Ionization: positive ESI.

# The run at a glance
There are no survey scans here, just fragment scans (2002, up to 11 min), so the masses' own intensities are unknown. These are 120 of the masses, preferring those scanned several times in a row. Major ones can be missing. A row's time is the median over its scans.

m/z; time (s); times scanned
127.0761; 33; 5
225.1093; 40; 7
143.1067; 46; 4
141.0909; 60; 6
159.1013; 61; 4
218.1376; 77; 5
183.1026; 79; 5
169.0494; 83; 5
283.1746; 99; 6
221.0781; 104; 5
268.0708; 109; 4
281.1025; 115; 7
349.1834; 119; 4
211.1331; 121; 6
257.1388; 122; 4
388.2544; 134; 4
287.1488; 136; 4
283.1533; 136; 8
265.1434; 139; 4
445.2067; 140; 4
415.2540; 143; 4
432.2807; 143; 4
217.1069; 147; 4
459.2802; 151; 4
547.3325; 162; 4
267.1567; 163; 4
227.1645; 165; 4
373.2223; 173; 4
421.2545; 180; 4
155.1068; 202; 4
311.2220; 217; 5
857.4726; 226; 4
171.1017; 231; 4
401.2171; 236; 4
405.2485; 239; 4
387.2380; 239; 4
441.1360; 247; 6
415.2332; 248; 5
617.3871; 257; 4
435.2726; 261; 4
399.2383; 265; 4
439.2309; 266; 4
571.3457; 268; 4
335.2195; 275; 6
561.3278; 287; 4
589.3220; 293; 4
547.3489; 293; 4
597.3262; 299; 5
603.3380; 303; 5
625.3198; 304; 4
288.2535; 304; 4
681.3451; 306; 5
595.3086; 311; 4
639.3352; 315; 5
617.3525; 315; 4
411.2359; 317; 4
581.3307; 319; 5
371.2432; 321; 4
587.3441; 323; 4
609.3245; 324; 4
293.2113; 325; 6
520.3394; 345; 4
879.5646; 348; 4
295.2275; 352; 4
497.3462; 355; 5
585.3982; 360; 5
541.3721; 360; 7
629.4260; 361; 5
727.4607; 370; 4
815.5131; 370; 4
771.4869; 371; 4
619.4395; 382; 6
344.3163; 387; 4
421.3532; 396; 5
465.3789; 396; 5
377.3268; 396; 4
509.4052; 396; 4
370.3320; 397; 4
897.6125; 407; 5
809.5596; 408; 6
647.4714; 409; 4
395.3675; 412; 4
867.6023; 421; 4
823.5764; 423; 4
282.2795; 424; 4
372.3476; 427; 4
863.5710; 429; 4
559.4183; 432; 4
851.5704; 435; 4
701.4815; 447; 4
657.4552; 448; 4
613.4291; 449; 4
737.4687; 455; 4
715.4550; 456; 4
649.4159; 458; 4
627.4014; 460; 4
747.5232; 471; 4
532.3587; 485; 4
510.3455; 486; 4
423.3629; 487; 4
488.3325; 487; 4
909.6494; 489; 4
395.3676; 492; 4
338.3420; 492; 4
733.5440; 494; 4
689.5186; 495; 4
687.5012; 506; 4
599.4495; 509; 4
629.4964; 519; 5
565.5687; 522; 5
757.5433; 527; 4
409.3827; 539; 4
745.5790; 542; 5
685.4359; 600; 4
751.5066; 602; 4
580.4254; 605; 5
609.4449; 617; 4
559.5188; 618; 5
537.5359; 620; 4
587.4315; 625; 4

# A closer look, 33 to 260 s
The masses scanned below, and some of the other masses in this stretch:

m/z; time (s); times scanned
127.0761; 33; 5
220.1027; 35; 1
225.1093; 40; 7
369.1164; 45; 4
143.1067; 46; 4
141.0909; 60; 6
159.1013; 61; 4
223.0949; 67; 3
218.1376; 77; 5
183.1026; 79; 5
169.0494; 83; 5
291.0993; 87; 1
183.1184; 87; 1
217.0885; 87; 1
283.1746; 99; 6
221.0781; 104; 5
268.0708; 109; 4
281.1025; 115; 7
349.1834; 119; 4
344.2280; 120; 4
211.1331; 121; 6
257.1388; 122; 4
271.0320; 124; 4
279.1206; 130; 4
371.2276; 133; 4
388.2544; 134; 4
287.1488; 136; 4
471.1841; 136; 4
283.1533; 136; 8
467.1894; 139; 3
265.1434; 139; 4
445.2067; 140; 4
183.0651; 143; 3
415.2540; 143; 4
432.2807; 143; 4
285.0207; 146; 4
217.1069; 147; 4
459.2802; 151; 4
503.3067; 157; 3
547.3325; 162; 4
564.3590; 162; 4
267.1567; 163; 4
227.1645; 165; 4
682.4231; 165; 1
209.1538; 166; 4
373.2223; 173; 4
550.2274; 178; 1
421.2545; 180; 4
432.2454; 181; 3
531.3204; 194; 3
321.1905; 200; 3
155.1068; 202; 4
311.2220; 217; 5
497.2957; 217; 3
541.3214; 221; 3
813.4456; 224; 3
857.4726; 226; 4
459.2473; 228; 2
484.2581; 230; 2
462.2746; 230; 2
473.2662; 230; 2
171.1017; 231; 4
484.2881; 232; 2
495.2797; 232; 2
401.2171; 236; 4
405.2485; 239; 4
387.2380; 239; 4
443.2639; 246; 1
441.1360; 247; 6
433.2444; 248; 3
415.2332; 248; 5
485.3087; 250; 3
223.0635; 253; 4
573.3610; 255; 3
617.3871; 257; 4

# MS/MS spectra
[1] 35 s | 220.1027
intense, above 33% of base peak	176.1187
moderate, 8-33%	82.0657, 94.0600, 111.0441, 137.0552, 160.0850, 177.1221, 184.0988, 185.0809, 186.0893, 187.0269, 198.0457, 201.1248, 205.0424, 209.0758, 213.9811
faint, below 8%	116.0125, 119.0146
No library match. No formula scored well.

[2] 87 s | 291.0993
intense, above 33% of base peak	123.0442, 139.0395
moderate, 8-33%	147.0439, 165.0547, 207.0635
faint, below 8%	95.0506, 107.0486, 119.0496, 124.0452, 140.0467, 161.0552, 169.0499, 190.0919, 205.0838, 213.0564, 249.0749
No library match. No formula scored well. By mass alone: 139.0395 C7H7O3+, 123.0442 C7H7O2+.

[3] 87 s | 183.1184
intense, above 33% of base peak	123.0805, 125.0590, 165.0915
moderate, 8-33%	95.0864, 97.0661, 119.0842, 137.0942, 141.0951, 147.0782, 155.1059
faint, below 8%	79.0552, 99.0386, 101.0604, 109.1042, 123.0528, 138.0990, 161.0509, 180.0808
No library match. No formula scored well.

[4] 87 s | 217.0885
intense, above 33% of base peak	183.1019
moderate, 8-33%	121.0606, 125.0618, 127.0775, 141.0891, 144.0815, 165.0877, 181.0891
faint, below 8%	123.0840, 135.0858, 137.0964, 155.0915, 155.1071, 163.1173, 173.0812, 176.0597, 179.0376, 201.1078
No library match. No formula scored well. Losses from the precursor: H2S to 183.1019. By mass alone: 155.1071 C9H15O2+, 137.0964 C9H13O+.

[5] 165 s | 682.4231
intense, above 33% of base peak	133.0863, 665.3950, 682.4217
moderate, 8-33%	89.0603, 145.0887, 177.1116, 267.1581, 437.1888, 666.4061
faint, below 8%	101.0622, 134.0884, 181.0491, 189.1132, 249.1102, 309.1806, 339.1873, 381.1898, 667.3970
Likely formula C29H60O16 ([M+NH4]+, ion C29H64NO16+). A better scan would help confirm this.
Fragment ions: m/z 682.4217 C29H64NO16+ precursor; m/z 665.3950 C29H61O16+; m/z 189.1132 C9H17O4+; m/z 181.0491 C9H9O4+; m/z 177.1116 C8H17O4+; m/z 133.0863 C6H13O3+; m/z 89.0603 C4H9O2+

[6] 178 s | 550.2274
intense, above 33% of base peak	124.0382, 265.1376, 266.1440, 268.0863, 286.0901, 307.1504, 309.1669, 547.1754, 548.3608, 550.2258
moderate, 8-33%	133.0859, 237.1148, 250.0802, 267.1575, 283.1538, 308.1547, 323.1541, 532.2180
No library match. No formula scored well. Losses from the precursor: H2O to 532.2180. By mass alone: 133.0859 C6H13O3+. Commonly read as 133.0859 (polyethylene glycol unit), though other structures fit.

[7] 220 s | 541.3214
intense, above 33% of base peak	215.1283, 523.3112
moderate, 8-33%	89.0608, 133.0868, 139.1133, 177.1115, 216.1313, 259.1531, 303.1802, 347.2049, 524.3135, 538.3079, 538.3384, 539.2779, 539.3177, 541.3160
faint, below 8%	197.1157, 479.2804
Best ion formula, uncertain: C25H49O12+. A better scan would help confirm this.
Fragment ions: m/z 541.3160 C25H49O12+ precursor; m/z 523.3112 C25H47O11+; m/z 303.1802 C15H27O6+; m/z 215.1283 C11H19O4+; m/z 177.1115 C8H17O4+; m/z 133.0868 C6H13O3+; m/z 89.0608 C4H9O2+
Structure candidates for C25H48O12 [M+H]+, most likely first: O=C(O)CCCCCCCC(=O)OCCOCCOCCOCCOCCOCCOCCOCCO (in silico): 0.11; none of these: 0.89

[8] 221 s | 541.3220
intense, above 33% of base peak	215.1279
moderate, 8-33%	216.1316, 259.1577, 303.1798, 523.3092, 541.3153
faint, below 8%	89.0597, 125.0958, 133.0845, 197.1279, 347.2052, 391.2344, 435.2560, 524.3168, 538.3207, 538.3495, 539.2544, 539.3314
Best ion formula, uncertain: C25H49O12+. A better scan would help confirm this.
Fragment ions: m/z 391.2344 C19H35O8+; m/z 303.1798 C15H27O6+; m/z 215.1279 C11H19O4+; m/z 125.0958 C8H13O+; m/z 89.0597 C4H9O2+
Structure candidates for C25H48O12 [M+H]+, most likely first: O=C(O)CCCCCCCC(=O)OCCOCCOCCOCCOCCOCCOCCOCCO (in silico): 0.11; none of these: 0.89

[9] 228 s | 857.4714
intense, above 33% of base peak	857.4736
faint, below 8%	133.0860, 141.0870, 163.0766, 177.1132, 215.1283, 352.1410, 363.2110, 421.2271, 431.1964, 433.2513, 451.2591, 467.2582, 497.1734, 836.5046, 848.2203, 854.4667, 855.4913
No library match. No formula scored well. By mass alone: 133.0860 C6H13O3+. Commonly read as 133.0860 (polyethylene glycol unit), though other structures fit.

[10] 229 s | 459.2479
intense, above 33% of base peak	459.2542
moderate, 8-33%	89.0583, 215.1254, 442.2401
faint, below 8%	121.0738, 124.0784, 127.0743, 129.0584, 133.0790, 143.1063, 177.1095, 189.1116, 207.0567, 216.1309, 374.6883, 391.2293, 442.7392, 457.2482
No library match. No formula scored well. By mass alone: 143.1063 C8H15O2+.

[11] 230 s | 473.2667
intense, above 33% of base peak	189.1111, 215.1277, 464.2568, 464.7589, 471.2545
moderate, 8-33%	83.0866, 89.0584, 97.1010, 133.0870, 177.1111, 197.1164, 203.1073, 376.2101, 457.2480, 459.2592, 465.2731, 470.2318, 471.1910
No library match. No formula scored well. By mass alone: 97.1010 C7H13+.

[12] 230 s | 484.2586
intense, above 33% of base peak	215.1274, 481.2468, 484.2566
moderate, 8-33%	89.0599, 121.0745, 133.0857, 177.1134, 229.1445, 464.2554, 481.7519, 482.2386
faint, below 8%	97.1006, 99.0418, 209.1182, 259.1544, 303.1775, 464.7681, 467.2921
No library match. No formula scored well. By mass alone: 133.0857 C6H13O3+, 89.0599 C4H9O2+. Commonly read as 133.0857 (polyethylene glycol unit), 89.0599 (polyethylene glycol unit), though other structures fit.

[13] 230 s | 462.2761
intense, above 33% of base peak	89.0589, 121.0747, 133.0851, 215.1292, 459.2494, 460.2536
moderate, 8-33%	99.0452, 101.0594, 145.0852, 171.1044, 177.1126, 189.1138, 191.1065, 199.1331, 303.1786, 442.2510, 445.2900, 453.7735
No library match. No formula scored well. By mass alone: 101.0594 C5H9O2+.

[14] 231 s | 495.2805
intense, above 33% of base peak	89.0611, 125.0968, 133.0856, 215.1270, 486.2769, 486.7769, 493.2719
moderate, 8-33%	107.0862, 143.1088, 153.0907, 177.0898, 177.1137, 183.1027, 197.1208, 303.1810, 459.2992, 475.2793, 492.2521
Best ion formula, uncertain: C23H43O11+. A better scan would help confirm this.

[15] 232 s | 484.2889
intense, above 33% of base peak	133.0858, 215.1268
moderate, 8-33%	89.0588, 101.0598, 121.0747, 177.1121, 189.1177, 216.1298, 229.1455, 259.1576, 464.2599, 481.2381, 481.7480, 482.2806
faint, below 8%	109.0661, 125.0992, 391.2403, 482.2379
Best ion formula, uncertain: C25H42NO8+. A better scan would help confirm this.

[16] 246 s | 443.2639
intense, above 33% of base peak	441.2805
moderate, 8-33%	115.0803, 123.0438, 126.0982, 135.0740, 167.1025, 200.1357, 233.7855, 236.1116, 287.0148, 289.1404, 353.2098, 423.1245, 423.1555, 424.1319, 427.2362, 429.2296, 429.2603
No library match. No formula scored well. By mass alone: 123.0438 C7H7O2+.

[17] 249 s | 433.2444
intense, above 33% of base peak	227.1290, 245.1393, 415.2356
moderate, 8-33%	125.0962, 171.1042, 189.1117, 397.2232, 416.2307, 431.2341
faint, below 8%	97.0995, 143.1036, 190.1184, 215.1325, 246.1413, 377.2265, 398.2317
Best ion formula, uncertain: C21H37O9+. A better scan would help confirm this.
Fragment ions: m/z 397.2232 C21H33O7+; m/z 245.1393 C12H21O5+; m/z 227.1290 C12H19O4+; m/z 189.1117 C9H17O4+; m/z 125.0962 C8H13O+

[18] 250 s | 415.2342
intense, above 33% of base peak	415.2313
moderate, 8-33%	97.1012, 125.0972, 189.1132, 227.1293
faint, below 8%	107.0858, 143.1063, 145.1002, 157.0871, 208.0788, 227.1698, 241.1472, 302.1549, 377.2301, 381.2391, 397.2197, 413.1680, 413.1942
Best ion formula, uncertain: C21H35O8+. A better scan would help confirm this.

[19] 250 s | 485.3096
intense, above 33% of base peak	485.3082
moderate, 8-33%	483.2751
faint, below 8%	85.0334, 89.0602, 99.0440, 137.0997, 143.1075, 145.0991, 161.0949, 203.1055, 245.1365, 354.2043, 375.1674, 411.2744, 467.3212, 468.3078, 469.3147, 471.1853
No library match. No formula scored well. By mass alone: 99.0440 C5H7O2+, 89.0602 C4H9O2+.

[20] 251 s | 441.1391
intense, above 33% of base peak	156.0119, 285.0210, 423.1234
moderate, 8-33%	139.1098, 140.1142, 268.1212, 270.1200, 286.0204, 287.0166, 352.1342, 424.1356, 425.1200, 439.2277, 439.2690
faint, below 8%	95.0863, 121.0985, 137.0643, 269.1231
Best ion formula, uncertain: C22H22FN4O3S+. A better scan would help confirm this.
Fragment ions: m/z 425.1200 C22H20FN3O3S+•; m/z 424.1356 C22H21FN4O2S+•; m/z 352.1342 C21H19FNO3+; m/z 285.0210 C13H7N3O3S+•; m/z 95.0863 C7H11+

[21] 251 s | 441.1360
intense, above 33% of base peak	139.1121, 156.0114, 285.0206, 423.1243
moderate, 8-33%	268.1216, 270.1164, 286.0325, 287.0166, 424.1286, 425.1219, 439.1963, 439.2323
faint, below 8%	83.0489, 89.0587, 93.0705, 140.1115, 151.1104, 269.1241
Best ion formula, uncertain: C19H26ClN4O4S+.
Fragment ions: m/z 423.1243 C19H24ClN4O3S+; m/z 285.0206 C10H10ClN4O2S+; m/z 270.1164 C13H20NO3S+; m/z 268.1216 C13H19ClN3O+; m/z 156.0114 C6H6NO2S+; m/z 139.1121 C9H15O+; m/z 93.0705 C7H9+; m/z 83.0489 C5H7O+

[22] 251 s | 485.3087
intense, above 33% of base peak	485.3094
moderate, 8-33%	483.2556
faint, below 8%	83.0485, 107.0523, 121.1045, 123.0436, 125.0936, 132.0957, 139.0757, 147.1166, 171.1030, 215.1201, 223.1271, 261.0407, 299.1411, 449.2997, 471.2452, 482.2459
Best ion formula, uncertain: C24H46NaO8+. This spectrum alone may not be enough to confirm it.

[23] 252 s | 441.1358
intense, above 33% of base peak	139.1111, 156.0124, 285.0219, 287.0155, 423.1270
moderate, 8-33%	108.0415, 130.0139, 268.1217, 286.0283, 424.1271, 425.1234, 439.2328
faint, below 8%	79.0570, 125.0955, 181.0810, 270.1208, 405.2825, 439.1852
Best ion formula, uncertain: C19H26ClN4O4S+.
Fragment ions: m/z 423.1270 C19H24ClN4O3S+; m/z 286.0283 C10H11ClN4O2S+•; m/z 285.0219 C10H10ClN4O2S+; m/z 268.1217 C13H19ClN3O+; m/z 181.0810 C8H18ClS+; m/z 156.0124 C6H6NO2S+; m/z 139.1111 C9H15O+; m/z 130.0139 C4H4NO4+; m/z 125.0955 C8H13O+

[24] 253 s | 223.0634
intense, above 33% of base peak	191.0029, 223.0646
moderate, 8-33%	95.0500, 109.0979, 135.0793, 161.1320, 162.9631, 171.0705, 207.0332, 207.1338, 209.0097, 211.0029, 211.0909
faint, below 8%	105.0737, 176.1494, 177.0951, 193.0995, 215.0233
Likely siloxane background ion. A better scan would help confirm this.

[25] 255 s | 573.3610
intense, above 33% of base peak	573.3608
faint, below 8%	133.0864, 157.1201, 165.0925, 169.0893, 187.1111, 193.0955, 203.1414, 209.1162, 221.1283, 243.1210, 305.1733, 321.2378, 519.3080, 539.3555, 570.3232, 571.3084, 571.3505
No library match. No formula scored well. By mass alone: 133.0864 C6H13O3+. Commonly read as 133.0864 (polyethylene glycol unit), though other structures fit.

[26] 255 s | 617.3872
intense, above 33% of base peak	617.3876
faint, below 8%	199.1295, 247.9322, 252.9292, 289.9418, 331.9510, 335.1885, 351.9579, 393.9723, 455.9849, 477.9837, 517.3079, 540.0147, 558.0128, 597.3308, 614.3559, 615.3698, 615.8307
Best ion formula, uncertain: C30H58NaO11+. A better scan would help confirm this.

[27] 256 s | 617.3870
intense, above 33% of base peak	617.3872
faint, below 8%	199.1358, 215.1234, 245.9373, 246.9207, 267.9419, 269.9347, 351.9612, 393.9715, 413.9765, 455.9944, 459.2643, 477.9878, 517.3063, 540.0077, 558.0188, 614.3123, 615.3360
Best ion formula, uncertain: C30H58NaO11+. A better scan would help confirm this.

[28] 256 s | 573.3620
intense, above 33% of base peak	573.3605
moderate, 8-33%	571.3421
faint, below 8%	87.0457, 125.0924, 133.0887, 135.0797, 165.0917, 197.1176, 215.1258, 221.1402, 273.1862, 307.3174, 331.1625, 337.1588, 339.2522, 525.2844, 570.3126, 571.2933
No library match. No formula scored well. By mass alone: 165.0917 C10H13O2+.

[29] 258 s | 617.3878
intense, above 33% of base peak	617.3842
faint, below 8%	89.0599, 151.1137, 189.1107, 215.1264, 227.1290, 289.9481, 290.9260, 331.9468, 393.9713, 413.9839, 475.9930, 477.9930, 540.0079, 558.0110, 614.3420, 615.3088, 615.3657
Best ion formula, uncertain: C30H58NaO11+. A better scan would help confirm this.

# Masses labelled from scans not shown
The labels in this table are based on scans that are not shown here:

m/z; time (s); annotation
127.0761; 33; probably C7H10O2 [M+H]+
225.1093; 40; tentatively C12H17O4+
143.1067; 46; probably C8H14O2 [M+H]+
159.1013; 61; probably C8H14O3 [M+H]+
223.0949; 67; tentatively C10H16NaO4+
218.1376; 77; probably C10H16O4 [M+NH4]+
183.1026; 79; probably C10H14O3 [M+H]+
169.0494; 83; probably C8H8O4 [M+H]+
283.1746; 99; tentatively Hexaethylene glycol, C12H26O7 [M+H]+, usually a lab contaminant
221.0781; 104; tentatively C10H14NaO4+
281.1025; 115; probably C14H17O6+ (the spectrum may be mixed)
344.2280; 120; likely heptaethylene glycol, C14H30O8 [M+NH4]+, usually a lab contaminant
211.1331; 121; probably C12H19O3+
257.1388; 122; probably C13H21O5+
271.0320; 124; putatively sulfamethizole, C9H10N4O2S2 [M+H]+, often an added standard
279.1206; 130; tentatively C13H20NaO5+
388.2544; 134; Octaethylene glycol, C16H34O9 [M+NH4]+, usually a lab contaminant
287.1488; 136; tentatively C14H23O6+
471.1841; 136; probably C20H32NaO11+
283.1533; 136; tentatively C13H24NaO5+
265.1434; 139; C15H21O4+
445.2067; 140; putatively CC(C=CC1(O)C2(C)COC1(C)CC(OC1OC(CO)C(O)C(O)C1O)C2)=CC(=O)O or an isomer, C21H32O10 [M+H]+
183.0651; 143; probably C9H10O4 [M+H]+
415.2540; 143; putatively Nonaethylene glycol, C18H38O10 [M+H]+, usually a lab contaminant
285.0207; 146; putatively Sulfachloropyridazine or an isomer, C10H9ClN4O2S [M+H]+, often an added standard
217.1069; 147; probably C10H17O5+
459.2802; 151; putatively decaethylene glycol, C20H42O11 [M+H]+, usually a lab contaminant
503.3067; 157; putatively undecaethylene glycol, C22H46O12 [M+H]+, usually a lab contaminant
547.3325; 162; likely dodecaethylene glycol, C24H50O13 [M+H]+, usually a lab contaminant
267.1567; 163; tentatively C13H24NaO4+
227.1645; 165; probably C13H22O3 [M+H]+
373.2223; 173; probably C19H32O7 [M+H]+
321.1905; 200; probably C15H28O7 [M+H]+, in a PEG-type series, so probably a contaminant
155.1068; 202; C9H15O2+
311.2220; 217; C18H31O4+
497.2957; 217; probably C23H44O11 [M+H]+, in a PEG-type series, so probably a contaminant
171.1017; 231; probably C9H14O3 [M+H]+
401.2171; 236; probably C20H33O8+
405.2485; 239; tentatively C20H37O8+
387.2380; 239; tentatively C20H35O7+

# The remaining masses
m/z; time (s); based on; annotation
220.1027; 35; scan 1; unlabelled
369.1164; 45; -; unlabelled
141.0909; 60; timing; probably [M+H-H2O]+ of the molecule that gives 159.1013 (C8H14O3)
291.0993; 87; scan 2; unlabelled
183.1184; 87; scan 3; unlabelled
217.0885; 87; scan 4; unlabelled
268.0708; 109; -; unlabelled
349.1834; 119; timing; probably [M+Na]+ of the molecule that gives 344.2280 (likely heptaethylene glycol), usually a lab contaminant
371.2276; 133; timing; probably [M+H]+ of the molecule that gives 388.2544 (Octaethylene glycol), usually a lab contaminant
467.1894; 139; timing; probably [M+Na]+ of the molecule that gives 445.2067 (C21H32O10)
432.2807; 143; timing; probably [M+NH4]+ of the molecule that gives 415.2540 (putatively Nonaethylene glycol), usually a lab contaminant
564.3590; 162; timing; probably [M+NH4]+ of the molecule that gives 547.3325 (likely dodecaethylene glycol), usually a lab contaminant
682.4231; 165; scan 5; probably C29H60O16 [M+NH4]+
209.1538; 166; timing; probably [M+H-H2O]+ of the molecule that gives 227.1645 (C13H22O3)
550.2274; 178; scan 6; unlabelled
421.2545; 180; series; probably an ethoxylated polymer, in a series with steps of C2H4O
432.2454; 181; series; probably an ethoxylated polymer, in a series with steps of C2H4O
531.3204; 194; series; probably an ethoxylated polymer, in a series with steps of C2H4O
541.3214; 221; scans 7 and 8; tentatively C25H49O12+, in a PEG-type series, so probably a contaminant
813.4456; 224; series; probably an ethoxylated polymer, in a series with steps of C2H4O
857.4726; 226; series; probably an ethoxylated polymer, in a series with steps of C2H4O
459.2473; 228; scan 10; unlabelled
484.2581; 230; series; probably an ethoxylated polymer, in a series with steps of C2H4O
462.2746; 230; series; probably an ethoxylated polymer, in a series with steps of C2H4O
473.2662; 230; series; probably an ethoxylated polymer, in a series with steps of C2H4O
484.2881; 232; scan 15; tentatively C25H42NO8+, in a PEG-type series, so probably a contaminant
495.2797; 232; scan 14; tentatively C23H43O11+, in a PEG-type series, so probably a contaminant
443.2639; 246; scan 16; unlabelled
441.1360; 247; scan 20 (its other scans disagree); tentatively C22H22FN4O3S+
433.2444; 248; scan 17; tentatively C21H37O9+
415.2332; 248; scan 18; tentatively C21H35O8+
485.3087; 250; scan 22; tentatively C24H46NaO8+
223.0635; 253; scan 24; probably a siloxane background ion
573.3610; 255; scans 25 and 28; unlabelled
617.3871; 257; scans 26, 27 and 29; tentatively C30H58NaO11+

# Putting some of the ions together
- At 61 s, 2 masses probably come from one molecule, C8H14O3: 159.1013 [M+H]+ and 141.0909 [M+H-H2O]+.
- At 120 s, 2 masses probably come from one molecule, likely heptaethylene glycol (C14H30O8), usually a lab contaminant: 344.2280 [M+NH4]+ and 349.1834 [M+Na]+.
- At 134 s, 2 masses probably come from one molecule, Octaethylene glycol (C16H34O9), usually a lab contaminant: 388.2544 [M+NH4]+ and 371.2276 [M+H]+.
- At 140 s, 2 masses probably come from one molecule, putatively CC(C=CC1(O)C2(C)COC1(C)CC(OC1OC(CO)C(O)C(O)C1O)C2)=CC(=O)O or an isomer (C21H32O10): 445.2067 [M+H]+ and 467.1894 [M+Na]+.
- At 143 s, 2 masses probably come from one molecule, putatively Nonaethylene glycol (C18H38O10), usually a lab contaminant: 415.2540 [M+H]+ and 432.2807 [M+NH4]+.
- At 162 s, 2 masses probably come from one molecule, likely dodecaethylene glycol (C24H50O13), usually a lab contaminant: 547.3325 [M+H]+ and 564.3590 [M+NH4]+.
- At 165 s, 2 masses probably come from one molecule, C13H22O3: 227.1645 [M+H]+ and 209.1538 [M+H-H2O]+.